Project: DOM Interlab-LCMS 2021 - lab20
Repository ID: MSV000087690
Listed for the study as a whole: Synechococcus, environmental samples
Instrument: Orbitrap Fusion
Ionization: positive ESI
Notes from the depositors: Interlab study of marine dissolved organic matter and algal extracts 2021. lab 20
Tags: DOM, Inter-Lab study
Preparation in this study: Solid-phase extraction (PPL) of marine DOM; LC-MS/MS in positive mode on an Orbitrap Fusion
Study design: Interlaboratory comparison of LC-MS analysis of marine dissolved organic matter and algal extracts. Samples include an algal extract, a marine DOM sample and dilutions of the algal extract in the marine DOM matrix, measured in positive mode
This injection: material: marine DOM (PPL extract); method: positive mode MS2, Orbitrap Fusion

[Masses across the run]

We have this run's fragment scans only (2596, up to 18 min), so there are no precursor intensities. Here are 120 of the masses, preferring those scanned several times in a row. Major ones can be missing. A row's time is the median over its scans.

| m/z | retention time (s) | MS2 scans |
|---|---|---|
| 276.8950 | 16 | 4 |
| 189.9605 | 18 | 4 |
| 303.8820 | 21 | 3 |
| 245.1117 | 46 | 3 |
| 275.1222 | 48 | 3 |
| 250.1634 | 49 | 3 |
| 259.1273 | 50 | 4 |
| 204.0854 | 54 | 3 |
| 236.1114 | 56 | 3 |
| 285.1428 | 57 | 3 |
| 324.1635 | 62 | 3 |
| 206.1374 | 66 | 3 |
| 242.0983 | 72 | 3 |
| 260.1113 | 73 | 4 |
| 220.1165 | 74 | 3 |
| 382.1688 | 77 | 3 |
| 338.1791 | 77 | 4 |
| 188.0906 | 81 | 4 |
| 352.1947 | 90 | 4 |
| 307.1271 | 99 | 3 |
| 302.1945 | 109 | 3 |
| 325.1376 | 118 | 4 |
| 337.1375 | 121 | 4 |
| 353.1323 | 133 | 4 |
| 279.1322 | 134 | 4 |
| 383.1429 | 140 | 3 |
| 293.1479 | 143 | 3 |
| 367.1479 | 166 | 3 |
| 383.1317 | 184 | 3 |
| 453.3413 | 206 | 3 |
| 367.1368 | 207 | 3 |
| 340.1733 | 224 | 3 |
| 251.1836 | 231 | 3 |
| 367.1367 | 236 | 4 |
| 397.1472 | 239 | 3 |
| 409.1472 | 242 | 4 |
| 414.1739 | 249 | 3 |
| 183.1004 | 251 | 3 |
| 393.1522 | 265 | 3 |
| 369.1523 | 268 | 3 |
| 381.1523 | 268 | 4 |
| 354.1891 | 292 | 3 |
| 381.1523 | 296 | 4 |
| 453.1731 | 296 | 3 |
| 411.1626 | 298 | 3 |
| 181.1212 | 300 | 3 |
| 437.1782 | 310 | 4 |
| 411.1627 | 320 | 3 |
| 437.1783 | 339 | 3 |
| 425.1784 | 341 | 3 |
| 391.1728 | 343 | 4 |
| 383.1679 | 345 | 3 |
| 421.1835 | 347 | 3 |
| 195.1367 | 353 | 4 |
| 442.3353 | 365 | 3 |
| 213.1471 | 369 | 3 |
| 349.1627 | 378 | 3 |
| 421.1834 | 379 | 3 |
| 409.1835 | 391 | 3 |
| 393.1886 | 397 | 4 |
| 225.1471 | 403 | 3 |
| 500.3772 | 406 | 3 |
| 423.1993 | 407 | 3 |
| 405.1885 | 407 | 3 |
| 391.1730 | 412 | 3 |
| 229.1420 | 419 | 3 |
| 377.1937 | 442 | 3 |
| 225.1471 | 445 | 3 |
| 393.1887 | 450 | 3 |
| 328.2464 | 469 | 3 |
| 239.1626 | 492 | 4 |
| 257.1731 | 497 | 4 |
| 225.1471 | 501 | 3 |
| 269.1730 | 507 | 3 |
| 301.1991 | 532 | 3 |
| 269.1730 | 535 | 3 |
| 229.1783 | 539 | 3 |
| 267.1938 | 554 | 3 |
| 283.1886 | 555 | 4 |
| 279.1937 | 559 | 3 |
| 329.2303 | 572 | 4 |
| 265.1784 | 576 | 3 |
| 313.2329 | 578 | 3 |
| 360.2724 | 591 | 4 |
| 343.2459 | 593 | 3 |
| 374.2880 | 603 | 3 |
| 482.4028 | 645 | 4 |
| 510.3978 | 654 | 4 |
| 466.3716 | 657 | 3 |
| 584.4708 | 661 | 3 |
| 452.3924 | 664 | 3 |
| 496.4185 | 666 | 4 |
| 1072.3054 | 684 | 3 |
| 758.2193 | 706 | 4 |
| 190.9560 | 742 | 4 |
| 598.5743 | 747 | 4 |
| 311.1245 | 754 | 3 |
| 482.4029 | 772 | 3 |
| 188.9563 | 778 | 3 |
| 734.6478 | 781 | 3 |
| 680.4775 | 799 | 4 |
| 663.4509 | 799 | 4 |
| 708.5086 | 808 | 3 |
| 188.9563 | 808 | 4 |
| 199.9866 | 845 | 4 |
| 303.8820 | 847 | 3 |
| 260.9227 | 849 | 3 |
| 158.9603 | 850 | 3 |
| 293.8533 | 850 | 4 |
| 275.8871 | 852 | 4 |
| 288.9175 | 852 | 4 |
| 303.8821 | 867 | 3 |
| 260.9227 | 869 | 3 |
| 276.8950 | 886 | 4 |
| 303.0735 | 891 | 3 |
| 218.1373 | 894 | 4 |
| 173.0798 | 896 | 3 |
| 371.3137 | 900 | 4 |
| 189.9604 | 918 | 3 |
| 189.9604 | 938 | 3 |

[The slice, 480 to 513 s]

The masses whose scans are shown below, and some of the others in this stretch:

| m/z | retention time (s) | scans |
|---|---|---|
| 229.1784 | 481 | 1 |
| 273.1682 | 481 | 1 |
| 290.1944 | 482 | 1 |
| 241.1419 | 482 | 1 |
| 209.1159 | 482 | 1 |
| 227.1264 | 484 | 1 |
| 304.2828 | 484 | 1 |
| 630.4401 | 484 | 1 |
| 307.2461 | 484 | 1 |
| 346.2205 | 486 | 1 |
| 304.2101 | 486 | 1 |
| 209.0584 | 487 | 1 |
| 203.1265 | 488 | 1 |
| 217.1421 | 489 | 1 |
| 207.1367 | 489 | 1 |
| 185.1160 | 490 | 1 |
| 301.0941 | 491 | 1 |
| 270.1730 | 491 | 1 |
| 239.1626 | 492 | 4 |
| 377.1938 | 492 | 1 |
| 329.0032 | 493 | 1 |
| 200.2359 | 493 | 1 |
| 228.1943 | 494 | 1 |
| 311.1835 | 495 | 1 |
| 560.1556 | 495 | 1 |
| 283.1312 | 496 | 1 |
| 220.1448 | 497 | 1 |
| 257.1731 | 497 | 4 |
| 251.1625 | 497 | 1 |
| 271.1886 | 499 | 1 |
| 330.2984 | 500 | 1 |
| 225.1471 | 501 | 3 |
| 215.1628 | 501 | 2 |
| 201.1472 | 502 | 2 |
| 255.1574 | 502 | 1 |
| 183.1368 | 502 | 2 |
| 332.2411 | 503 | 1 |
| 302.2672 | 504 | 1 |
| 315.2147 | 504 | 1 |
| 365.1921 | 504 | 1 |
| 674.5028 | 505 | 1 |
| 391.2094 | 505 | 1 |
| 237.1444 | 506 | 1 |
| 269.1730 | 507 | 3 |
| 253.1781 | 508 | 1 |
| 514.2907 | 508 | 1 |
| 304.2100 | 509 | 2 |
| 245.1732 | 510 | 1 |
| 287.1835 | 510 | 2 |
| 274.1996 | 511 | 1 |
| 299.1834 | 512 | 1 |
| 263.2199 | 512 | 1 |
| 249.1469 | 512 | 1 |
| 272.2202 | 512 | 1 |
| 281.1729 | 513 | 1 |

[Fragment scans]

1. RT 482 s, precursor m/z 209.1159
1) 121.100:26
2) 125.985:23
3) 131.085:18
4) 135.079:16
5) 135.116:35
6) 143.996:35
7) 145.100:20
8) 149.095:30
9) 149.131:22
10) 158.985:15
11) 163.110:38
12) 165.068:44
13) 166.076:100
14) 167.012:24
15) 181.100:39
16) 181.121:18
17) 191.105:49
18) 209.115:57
Ion formula C12H17O3+; adduct and structure open.

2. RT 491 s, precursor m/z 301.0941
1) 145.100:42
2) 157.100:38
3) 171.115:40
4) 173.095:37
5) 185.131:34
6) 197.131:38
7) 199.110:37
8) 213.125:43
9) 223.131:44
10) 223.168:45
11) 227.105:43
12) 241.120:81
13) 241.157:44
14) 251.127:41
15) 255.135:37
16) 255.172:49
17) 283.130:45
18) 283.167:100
Fragments with one fitting formula: 145.100 C11H13+.

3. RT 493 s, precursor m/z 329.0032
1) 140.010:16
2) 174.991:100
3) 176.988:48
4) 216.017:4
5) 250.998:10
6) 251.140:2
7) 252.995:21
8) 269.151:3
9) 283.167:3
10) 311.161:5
Tentatively Tris(1-chloro-2-propyl)phosphate, CC(CCl)OP(=O)(OC(C)CCl)OC(C)CCl or a related isomer (C9H18Cl3O4P, [M+H]+). The selected precursor is its M+2 isotope peak. (p = 0.61)

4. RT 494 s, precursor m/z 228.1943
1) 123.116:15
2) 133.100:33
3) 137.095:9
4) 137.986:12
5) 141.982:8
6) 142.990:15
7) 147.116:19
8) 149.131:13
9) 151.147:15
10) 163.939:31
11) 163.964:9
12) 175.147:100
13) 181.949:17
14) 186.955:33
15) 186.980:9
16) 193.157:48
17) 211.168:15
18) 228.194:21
Ion formula C13H26NO2+; adduct and structure open. (p = 0.99).
Fragment ions:
m/z 123.116 C9H15+
m/z 133.100 C10H13+
m/z 147.116 C11H15+
m/z 149.131 C11H17+
m/z 151.147 C11H19+
m/z 175.147 C13H19+
m/z 193.157 C13H21O+
m/z 211.168 C13H23O2+
m/z 228.194 C13H26NO2+ precursor

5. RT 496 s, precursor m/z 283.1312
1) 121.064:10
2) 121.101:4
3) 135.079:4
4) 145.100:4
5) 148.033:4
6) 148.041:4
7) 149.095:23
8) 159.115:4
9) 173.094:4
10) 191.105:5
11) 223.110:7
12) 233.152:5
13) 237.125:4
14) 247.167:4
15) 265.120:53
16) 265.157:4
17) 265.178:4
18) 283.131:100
Ion formula C18H19O3+; adduct and structure open. (p = 0.99).
Fragment ions:
m/z 121.064 C8H9O+
m/z 121.101 C9H13+
m/z 135.079 C9H11O+
m/z 145.100 C11H13+
m/z 149.095 C10H13O+
m/z 159.115 C12H15+
m/z 173.094 C12H13O+
m/z 191.105 C12H15O2+
m/z 223.110 C16H15O+
m/z 237.125 C17H17O+
m/z 265.120 C18H17O2+
m/z 283.131 C18H19O3+ precursor

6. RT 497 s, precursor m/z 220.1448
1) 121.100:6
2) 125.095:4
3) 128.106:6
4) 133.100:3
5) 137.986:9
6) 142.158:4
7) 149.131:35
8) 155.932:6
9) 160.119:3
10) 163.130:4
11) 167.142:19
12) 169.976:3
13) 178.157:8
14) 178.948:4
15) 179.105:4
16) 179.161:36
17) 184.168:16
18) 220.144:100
Losses from the precursor: HCl to 184.168. Fragments with one fitting formula: 167.142 C11H19O+, 149.131 C11H17+, 142.158 C9H20N+, 133.100 C10H13+, 128.106 C7H14NO+, 125.095 C8H13O+, 121.100 C9H13+.

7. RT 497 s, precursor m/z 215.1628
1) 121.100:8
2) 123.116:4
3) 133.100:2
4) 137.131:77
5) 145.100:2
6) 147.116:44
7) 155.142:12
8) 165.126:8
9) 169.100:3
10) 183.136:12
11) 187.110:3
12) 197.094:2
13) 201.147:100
Likely formula C12H22O3 ([M+H]+, ion C12H23O3+). (p = 0.98).
Fragment ions:
m/z 121.100 C9H13+
m/z 137.131 C10H17+
m/z 147.116 C11H15+
m/z 155.142 C10H19O+
m/z 165.126 C11H17O+
m/z 183.136 C11H19O2+
m/z 201.147 C11H21O3+

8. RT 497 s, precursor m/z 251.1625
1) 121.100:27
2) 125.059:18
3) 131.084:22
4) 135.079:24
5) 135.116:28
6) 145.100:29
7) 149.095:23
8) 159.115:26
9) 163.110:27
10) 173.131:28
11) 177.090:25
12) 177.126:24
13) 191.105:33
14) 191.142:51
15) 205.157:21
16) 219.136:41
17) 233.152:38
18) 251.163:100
Ion formula C15H23O3+; adduct and structure open. (p = 1.00).
Fragment ions:
m/z 121.100 C9H13+
m/z 125.059 C7H9O2+
m/z 131.084 C10H11+
m/z 135.079 C9H11O+
m/z 135.116 C10H15+
m/z 145.100 C11H13+
m/z 149.095 C10H13O+
m/z 159.115 C12H15+
m/z 163.110 C11H15O+
m/z 173.131 C13H17+
m/z 177.090 C11H13O2+
m/z 177.126 C12H17O+
m/z 191.105 C12H15O2+
m/z 191.142 C13H19O+
m/z 205.157 C14H21O+
m/z 219.136 C14H19O2+
m/z 233.152 C15H21O2+
m/z 251.163 C15H23O3+ precursor

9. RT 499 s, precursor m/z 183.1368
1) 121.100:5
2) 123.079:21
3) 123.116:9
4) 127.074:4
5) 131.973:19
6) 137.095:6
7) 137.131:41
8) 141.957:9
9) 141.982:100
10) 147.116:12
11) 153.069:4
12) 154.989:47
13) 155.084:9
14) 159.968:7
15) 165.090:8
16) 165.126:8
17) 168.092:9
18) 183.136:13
Ion formula C11H19O2+; adduct and structure open. Some main peaks are unassigned, so the spectrum may be mixed.

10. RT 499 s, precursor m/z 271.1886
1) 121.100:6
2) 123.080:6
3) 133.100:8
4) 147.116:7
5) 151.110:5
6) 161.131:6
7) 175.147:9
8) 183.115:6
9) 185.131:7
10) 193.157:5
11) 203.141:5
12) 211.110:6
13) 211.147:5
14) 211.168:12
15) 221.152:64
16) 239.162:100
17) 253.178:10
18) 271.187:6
Likely formula C15H26O4 ([M+H]+, ion C15H27O4+). (p = 0.89).
Fragment ions:
m/z 121.100 C9H13+
m/z 123.080 C8H11O+
m/z 133.100 C10H13+
m/z 147.116 C11H15+
m/z 151.110 C10H15O+
m/z 161.131 C12H17+
m/z 175.147 C13H19+
m/z 183.115 C14H15+
m/z 185.131 C14H17+
m/z 193.157 C13H21O+
m/z 203.141 C14H19O+
m/z 211.168 C13H23O2+
m/z 221.152 C14H21O2+
m/z 239.162 C14H23O3+
m/z 253.178 C15H25O3+
m/z 271.187 C15H27O4+ precursor

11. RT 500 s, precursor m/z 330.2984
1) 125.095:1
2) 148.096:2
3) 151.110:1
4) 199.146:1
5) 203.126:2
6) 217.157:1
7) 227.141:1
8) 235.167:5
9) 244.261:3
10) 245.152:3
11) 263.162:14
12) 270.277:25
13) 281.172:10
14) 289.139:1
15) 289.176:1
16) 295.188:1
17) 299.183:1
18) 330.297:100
Likely formula C19H39NO3 ([M+H]+, ion C19H40NO3+).

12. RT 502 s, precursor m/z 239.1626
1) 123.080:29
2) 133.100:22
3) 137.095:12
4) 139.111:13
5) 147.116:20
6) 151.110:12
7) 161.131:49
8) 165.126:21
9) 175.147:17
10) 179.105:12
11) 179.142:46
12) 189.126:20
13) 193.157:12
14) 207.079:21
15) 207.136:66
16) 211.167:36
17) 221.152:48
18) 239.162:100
Ion formula C14H23O3+; adduct and structure open. (p = 1.00).
Fragment ions:
m/z 123.080 C8H11O+
m/z 133.100 C10H13+
m/z 137.095 C9H13O+
m/z 139.111 C9H15O+
m/z 147.116 C11H15+
m/z 151.110 C10H15O+
m/z 161.131 C12H17+
m/z 165.126 C11H17O+
m/z 175.147 C13H19+
m/z 179.105 C11H15O2+
m/z 179.142 C12H19O+
m/z 189.126 C13H17O+
m/z 193.157 C13H21O+
m/z 207.136 C13H19O2+
m/z 211.167 C13H23O2+
m/z 221.152 C14H21O2+
m/z 239.162 C14H23O3+ precursor

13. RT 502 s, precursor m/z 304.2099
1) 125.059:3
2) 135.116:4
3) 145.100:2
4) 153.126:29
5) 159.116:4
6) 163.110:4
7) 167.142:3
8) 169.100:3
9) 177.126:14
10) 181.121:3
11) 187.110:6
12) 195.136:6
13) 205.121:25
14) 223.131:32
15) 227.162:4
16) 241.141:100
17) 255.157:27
Ion formula C15H30NO5+; adduct and structure open. (p = 1.00).
Fragment ions:
m/z 153.126 C10H17O+
m/z 159.116 C12H15+
m/z 163.110 C11H15O+
m/z 177.126 C12H17O+
m/z 187.110 C13H15O+
m/z 195.136 C12H19O2+
m/z 205.121 C13H17O2+
m/z 223.131 C13H19O3+
m/z 227.162 C13H23O3+
m/z 241.141 C13H21O4+
m/z 255.157 C14H23O4+

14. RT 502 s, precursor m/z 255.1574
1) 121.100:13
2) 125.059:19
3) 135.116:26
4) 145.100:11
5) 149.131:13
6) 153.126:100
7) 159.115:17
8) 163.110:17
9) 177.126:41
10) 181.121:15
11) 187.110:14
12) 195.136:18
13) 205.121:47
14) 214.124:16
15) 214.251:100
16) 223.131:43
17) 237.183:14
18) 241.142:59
Likely formula C14H22O4 ([M+H]+, ion C14H23O4+). (p = 0.85).
Fragment ions:
m/z 121.100 C9H13+
m/z 125.059 C7H9O2+
m/z 135.116 C10H15+
m/z 145.100 C11H13+
m/z 149.131 C11H17+
m/z 153.126 C10H17O+
m/z 159.115 C12H15+
m/z 163.110 C11H15O+
m/z 177.126 C12H17O+
m/z 181.121 C11H17O2+
m/z 187.110 C13H15O+
m/z 195.136 C12H19O2+
m/z 205.121 C13H17O2+
m/z 223.131 C13H19O3+
m/z 241.142 C13H21O4+

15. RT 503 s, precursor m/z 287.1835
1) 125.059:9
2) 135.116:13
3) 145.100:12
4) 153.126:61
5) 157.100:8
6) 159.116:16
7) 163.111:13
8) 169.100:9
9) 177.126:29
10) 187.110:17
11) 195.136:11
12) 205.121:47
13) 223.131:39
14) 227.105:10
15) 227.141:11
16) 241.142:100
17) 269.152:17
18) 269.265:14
Likely formula C15H26O5 ([M+H]+, ion C15H27O5+). (p = 0.96).
Fragment ions:
m/z 125.059 C7H9O2+
m/z 135.116 C10H15+
m/z 145.100 C11H13+
m/z 153.126 C10H17O+
m/z 157.100 C12H13+
m/z 159.116 C12H15+
m/z 169.100 C13H13+
m/z 177.126 C12H17O+
m/z 187.110 C13H15O+
m/z 195.136 C12H19O2+
m/z 205.121 C13H17O2+
m/z 223.131 C13H19O3+
m/z 241.142 C13H21O4+

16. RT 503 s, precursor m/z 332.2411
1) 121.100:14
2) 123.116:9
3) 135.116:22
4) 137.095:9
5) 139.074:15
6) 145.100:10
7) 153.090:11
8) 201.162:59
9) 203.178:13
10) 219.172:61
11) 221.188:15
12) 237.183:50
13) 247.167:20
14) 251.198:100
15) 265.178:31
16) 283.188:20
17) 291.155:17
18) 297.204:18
Ion formula C17H34NO5+; adduct and structure open. (p = 1.00).
Fragment ions:
m/z 121.100 C9H13+
m/z 123.116 C9H15+
m/z 135.116 C10H15+
m/z 137.095 C9H13O+
m/z 139.074 C8H11O2+
m/z 145.100 C11H13+
m/z 153.090 C9H13O2+
m/z 201.162 C15H21+
m/z 203.178 C15H23+
m/z 219.172 C15H23O+
m/z 221.188 C15H25O+
m/z 237.183 C15H25O2+
m/z 247.167 C16H23O2+
m/z 251.198 C16H27O2+
m/z 265.178 C16H25O3+
m/z 283.188 C16H27O4+
m/z 297.204 C17H29O4+

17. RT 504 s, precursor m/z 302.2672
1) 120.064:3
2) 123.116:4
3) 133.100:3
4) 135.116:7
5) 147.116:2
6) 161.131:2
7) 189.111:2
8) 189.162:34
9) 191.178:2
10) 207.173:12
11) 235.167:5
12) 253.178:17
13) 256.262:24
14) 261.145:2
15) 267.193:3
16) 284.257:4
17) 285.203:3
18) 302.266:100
[M+H]+ of C17H35NO3; probably CCCCCCCCCCCCCNC(C(=O)O)C(C)O or a near isomer. (p = 0.81). Likely class: Carboxylic acids and derivatives.
Ranked candidates for C17H35NO3 [M+H]+:
CCCCCCCCCCCCCNC(C(=O)O)C(C)O: 0.36
none of these: 0.64
Fragment ions:
m/z 120.064 C4H10NO3+
m/z 123.116 C9H15+
m/z 133.100 C10H13+
m/z 135.116 C10H15+
m/z 147.116 C11H15+
m/z 161.131 C12H17+
m/z 189.162 C14H21+
m/z 191.178 C14H23+
m/z 207.173 C14H23O+
m/z 256.262 C16H34NO+
m/z 284.257 C17H34NO2+
m/z 302.266 C17H36NO3+ precursor

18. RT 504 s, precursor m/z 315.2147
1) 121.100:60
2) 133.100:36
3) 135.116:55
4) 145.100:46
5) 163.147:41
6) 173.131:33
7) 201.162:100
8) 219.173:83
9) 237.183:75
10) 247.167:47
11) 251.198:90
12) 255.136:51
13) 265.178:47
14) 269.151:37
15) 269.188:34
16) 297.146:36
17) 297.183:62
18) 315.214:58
Likely formula C17H30O5 ([M+H]+, ion C17H31O5+). (p = 0.72).
Fragment ions:
m/z 121.100 C9H13+
m/z 133.100 C10H13+
m/z 135.116 C10H15+
m/z 145.100 C11H13+
m/z 163.147 C12H19+
m/z 173.131 C13H17+
m/z 201.162 C15H21+
m/z 219.173 C15H23O+
m/z 237.183 C15H25O2+
m/z 247.167 C16H23O2+
m/z 251.198 C16H27O2+
m/z 265.178 C16H25O3+
m/z 315.214 C17H31O5+ precursor

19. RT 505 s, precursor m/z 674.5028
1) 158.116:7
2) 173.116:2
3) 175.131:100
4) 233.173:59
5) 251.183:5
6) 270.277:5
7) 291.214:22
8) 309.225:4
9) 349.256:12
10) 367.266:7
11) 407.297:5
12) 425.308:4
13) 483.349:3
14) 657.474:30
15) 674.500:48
Tentatively PPG (11), CC(O)COC(C)COC(C)COC(C)COC(C)COC(C)COC(C)COC(C)COC(C)COC(C)COC(C)CO or a related isomer (C33H68O12, [M+NH4]+). (p = 0.60).
Ranked candidates for C33H68O12 [M+NH4]+:
PPG (11), CC(O)COC(C)COC(C)COC(C)COC(C)COC(C)COC(C)COC(C)COC(C)COC(C)COC(C)CO: 0.28
none of these: 0.72
Fragment ions:
m/z 158.116 C8H16NO2+
m/z 175.131 C9H19O3+
m/z 233.173 C12H25O4+
m/z 251.183 C12H27O5+
m/z 270.277 C17H36NO+
m/z 291.214 C15H31O5+
m/z 349.256 C18H37O6+
m/z 367.266 C18H39O7+
m/z 657.474 C33H69O12+
m/z 674.500 C33H72NO12+ precursor

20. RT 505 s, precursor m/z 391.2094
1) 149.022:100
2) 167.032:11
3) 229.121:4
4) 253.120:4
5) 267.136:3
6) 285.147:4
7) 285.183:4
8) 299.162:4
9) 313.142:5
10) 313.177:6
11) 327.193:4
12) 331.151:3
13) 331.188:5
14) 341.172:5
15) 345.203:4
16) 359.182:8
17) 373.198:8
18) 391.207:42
Ion formula C22H31O6+; adduct and structure open. (p = 0.99).
Fragment ions:
m/z 149.022 C8H5O3+
m/z 167.032 C8H7O4+
m/z 299.162 C19H23O3+
m/z 313.142 C19H21O4+
m/z 313.177 C20H25O3+
m/z 327.193 C21H27O3+
m/z 331.188 C20H27O4+
m/z 341.172 C21H25O4+
m/z 345.203 C21H29O4+
m/z 359.182 C21H27O5+
m/z 373.198 C22H29O5+
m/z 391.207 C22H31O6+ precursor

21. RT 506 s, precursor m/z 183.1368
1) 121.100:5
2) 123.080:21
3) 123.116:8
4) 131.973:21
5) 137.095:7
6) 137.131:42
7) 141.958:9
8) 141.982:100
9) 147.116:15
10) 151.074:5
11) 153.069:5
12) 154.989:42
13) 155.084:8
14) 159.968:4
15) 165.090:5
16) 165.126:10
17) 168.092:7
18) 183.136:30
Ion formula C11H19O2+; adduct and structure open. Some main peaks are unassigned, so the spectrum may be mixed.

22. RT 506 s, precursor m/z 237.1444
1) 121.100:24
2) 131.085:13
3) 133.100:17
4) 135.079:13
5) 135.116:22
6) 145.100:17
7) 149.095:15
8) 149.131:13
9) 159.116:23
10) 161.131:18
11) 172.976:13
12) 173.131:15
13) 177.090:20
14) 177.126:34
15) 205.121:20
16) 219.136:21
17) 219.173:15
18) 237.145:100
Best ion formula, uncertain: C12H22NaO3+. (p = 0.69).
Fragment ions:
m/z 121.100 C9H13+
m/z 131.085 C10H11+
m/z 133.100 C10H13+
m/z 135.079 C9H11O+
m/z 135.116 C10H15+
m/z 145.100 C11H13+
m/z 149.095 C10H13O+
m/z 149.131 C11H17+
m/z 159.116 C12H15+
m/z 161.131 C12H17+
m/z 177.126 C12H17O+
m/z 237.145 C12H22NaO3+ precursor

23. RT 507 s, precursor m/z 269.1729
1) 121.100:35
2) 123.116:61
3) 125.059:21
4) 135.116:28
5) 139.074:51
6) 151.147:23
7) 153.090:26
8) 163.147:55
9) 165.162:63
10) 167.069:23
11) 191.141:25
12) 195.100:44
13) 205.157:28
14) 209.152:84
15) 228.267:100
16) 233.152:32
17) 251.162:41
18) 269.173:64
Likely formula C15H24O4 ([M+H]+, ion C15H25O4+). (p = 0.90).
Fragment ions:
m/z 121.100 C9H13+
m/z 123.116 C9H15+
m/z 125.059 C7H9O2+
m/z 135.116 C10H15+
m/z 139.074 C8H11O2+
m/z 151.147 C11H19+
m/z 153.090 C9H13O2+
m/z 163.147 C12H19+
m/z 165.162 C12H21+
m/z 167.069 C9H11O3+
m/z 191.141 C13H19O+
m/z 195.100 C11H15O3+
m/z 205.157 C14H21O+
m/z 209.152 C13H21O2+
m/z 233.152 C15H21O2+
m/z 251.162 C15H23O3+
m/z 269.173 C15H25O4+ precursor

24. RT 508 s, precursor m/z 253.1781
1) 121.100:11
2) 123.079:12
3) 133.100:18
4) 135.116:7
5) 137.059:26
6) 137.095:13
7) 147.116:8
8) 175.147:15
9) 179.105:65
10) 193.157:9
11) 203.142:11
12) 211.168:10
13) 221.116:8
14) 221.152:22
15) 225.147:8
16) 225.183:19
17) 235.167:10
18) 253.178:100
Ion formula C15H25O3+; adduct and structure open. (p = 1.00).
Fragment ions:
m/z 121.100 C9H13+
m/z 123.079 C8H11O+
m/z 133.100 C10H13+
m/z 135.116 C10H15+
m/z 137.059 C8H9O2+
m/z 137.095 C9H13O+
m/z 147.116 C11H15+
m/z 175.147 C13H19+
m/z 179.105 C11H15O2+
m/z 193.157 C13H21O+
m/z 203.142 C14H19O+
m/z 211.168 C13H23O2+
m/z 221.152 C14H21O2+
m/z 225.147 C13H21O3+
m/z 225.183 C14H25O2+
m/z 235.167 C15H23O2+
m/z 253.178 C15H25O3+ precursor

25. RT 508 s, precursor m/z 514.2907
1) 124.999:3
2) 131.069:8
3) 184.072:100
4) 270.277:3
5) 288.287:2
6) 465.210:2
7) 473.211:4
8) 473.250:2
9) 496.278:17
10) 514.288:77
Tentative formulas, best first: C26H45NO7P+ 0.55. If right, neutral C26H44NO7P, [M+H]+. If C26H45NO7P+: assigned product ions: 496.278 C26H43NO6P+, 184.072 C5H15NO4P+, 131.069 C6H11O3+.

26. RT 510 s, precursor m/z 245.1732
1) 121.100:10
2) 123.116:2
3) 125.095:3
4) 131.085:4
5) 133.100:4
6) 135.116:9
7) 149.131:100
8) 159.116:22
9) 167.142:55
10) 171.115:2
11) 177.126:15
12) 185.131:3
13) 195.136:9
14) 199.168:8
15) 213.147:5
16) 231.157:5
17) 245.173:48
Tentatively 12-methoxy-12-oxododecanoic acid, COC(=O)CCCCCCCCCCC(=O)O or a related isomer (C13H24O4, [M+H]+). (p = 0.51).
Ranked candidates for C13H24O4 [M+H]+:
12-methoxy-12-oxododecanoic acid, COC(=O)CCCCCCCCCCC(=O)O: 0.29
Brassylic acid, O=C(O)CCCCCCCCCCCC(=O)O: 0.07
none of these: 0.64
Fragment ions:
m/z 121.100 C9H13+
m/z 133.100 C10H13+
m/z 135.116 C10H15+
m/z 149.131 C11H17+
m/z 159.116 C12H15+
m/z 167.142 C11H19O+
m/z 177.126 C12H17O+
m/z 195.136 C12H19O2+
m/z 199.168 C12H23O2+
m/z 213.147 C12H21O3+
m/z 231.157 C12H23O4+
m/z 245.173 C13H25O4+ precursor

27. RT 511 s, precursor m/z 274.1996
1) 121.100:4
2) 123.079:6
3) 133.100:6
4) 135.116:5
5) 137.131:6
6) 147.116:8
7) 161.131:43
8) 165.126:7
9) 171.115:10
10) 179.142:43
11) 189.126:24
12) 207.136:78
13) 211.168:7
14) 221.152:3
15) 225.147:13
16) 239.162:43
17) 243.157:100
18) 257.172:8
Ion formula C14H28NO4+; adduct and structure open. (p = 1.00).
Fragment ions:
m/z 123.079 C8H11O+
m/z 133.100 C10H13+
m/z 135.116 C10H15+
m/z 137.131 C10H17+
m/z 147.116 C11H15+
m/z 161.131 C12H17+
m/z 165.126 C11H17O+
m/z 171.115 C13H15+
m/z 179.142 C12H19O+
m/z 189.126 C13H17O+
m/z 207.136 C13H19O2+
m/z 211.168 C13H23O2+
m/z 225.147 C13H21O3+
m/z 239.162 C14H23O3+
m/z 243.157 C13H23O4+
m/z 257.172 C14H25O4+

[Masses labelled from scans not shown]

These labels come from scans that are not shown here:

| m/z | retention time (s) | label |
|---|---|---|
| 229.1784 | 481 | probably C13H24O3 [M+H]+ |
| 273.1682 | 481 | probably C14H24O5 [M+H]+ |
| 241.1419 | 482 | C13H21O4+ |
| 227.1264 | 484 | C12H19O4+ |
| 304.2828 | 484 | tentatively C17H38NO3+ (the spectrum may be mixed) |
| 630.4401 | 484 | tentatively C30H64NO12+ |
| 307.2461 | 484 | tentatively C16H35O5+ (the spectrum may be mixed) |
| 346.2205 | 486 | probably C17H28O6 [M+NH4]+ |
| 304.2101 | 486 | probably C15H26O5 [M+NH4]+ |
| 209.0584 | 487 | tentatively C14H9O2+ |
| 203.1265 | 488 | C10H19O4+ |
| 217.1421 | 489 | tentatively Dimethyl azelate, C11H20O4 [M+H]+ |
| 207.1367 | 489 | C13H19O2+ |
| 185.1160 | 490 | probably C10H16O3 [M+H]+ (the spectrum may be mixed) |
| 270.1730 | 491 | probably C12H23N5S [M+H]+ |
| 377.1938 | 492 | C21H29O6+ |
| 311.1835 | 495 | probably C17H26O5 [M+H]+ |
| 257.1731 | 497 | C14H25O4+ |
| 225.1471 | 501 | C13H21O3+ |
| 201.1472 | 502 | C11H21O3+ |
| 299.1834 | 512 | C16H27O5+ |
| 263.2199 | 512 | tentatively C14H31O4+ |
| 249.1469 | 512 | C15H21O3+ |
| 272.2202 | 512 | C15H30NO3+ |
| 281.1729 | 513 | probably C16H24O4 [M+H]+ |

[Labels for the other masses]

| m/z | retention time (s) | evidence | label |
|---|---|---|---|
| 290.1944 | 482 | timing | probably [M+NH4]+ of the molecule that gives 273.1682 (C14H24O5) |
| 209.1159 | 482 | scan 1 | probably C12H17O3+ |
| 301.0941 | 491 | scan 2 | not assigned |
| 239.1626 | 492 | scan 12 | C14H23O3+ |
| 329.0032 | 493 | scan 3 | perhaps an isotope peak of C9H19Cl3O4P+ |
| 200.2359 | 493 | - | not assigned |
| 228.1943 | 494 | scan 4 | C13H26NO2+ |
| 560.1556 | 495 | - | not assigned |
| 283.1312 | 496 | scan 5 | C18H19O3+ |
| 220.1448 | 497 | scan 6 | not assigned |
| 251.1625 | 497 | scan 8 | C15H23O3+ |
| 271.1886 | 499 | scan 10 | probably C15H26O4 [M+H]+ |
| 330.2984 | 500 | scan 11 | probably C19H39NO3 [M+H]+ |
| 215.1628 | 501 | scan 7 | probably C12H22O3 [M+H]+ |
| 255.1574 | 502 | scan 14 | probably C14H22O4 [M+H]+ |
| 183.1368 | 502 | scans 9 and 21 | probably C11H19O2+ (the spectrum may be mixed) |
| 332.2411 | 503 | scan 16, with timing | probably [M+NH4]+ of the molecule that gives 315.2147 (C17H30O5) |
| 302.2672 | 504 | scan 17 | likely CCCCCCCCCCCCCNC(C(=O)O)C(C)O or an isomer, C17H35NO3 [M+H]+ |
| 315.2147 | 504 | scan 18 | probably C17H30O5 [M+H]+ |
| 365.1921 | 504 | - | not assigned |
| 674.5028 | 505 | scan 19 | tentatively PPG (11) or an isomer, C33H68O12 [M+NH4]+, usually a lab contaminant |
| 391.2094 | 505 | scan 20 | C22H31O6+ |
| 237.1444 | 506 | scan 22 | tentatively C12H22NaO3+ |
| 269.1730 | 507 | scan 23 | probably C15H24O4 [M+H]+ |
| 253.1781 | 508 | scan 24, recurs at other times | C15H25O3+ (perhaps background, or a peak's tail) |
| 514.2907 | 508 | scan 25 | not assigned |
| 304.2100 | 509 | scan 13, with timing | probably [M+NH4]+ of the molecule that gives 287.1835 (C15H26O5) |
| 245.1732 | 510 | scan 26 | tentatively 12-methoxy-12-oxododecanoic acid or an isomer, C13H24O4 [M+H]+ |
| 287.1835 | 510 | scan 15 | probably C15H26O5 [M+H]+ |
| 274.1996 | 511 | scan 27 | C14H28NO4+ |

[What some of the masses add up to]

- At 481 s, 2 masses probably come from one molecule, C14H24O5: 273.1682 [M+H]+ and 290.1944 [M+NH4]+.
- At 504 s, 2 masses probably come from one molecule, C17H30O5: 315.2147 [M+H]+ and 332.2411 [M+NH4]+.
- At 510 s, 2 masses probably come from one molecule, C15H26O5: 287.1835 [M+H]+ and 304.2100 [M+NH4]+.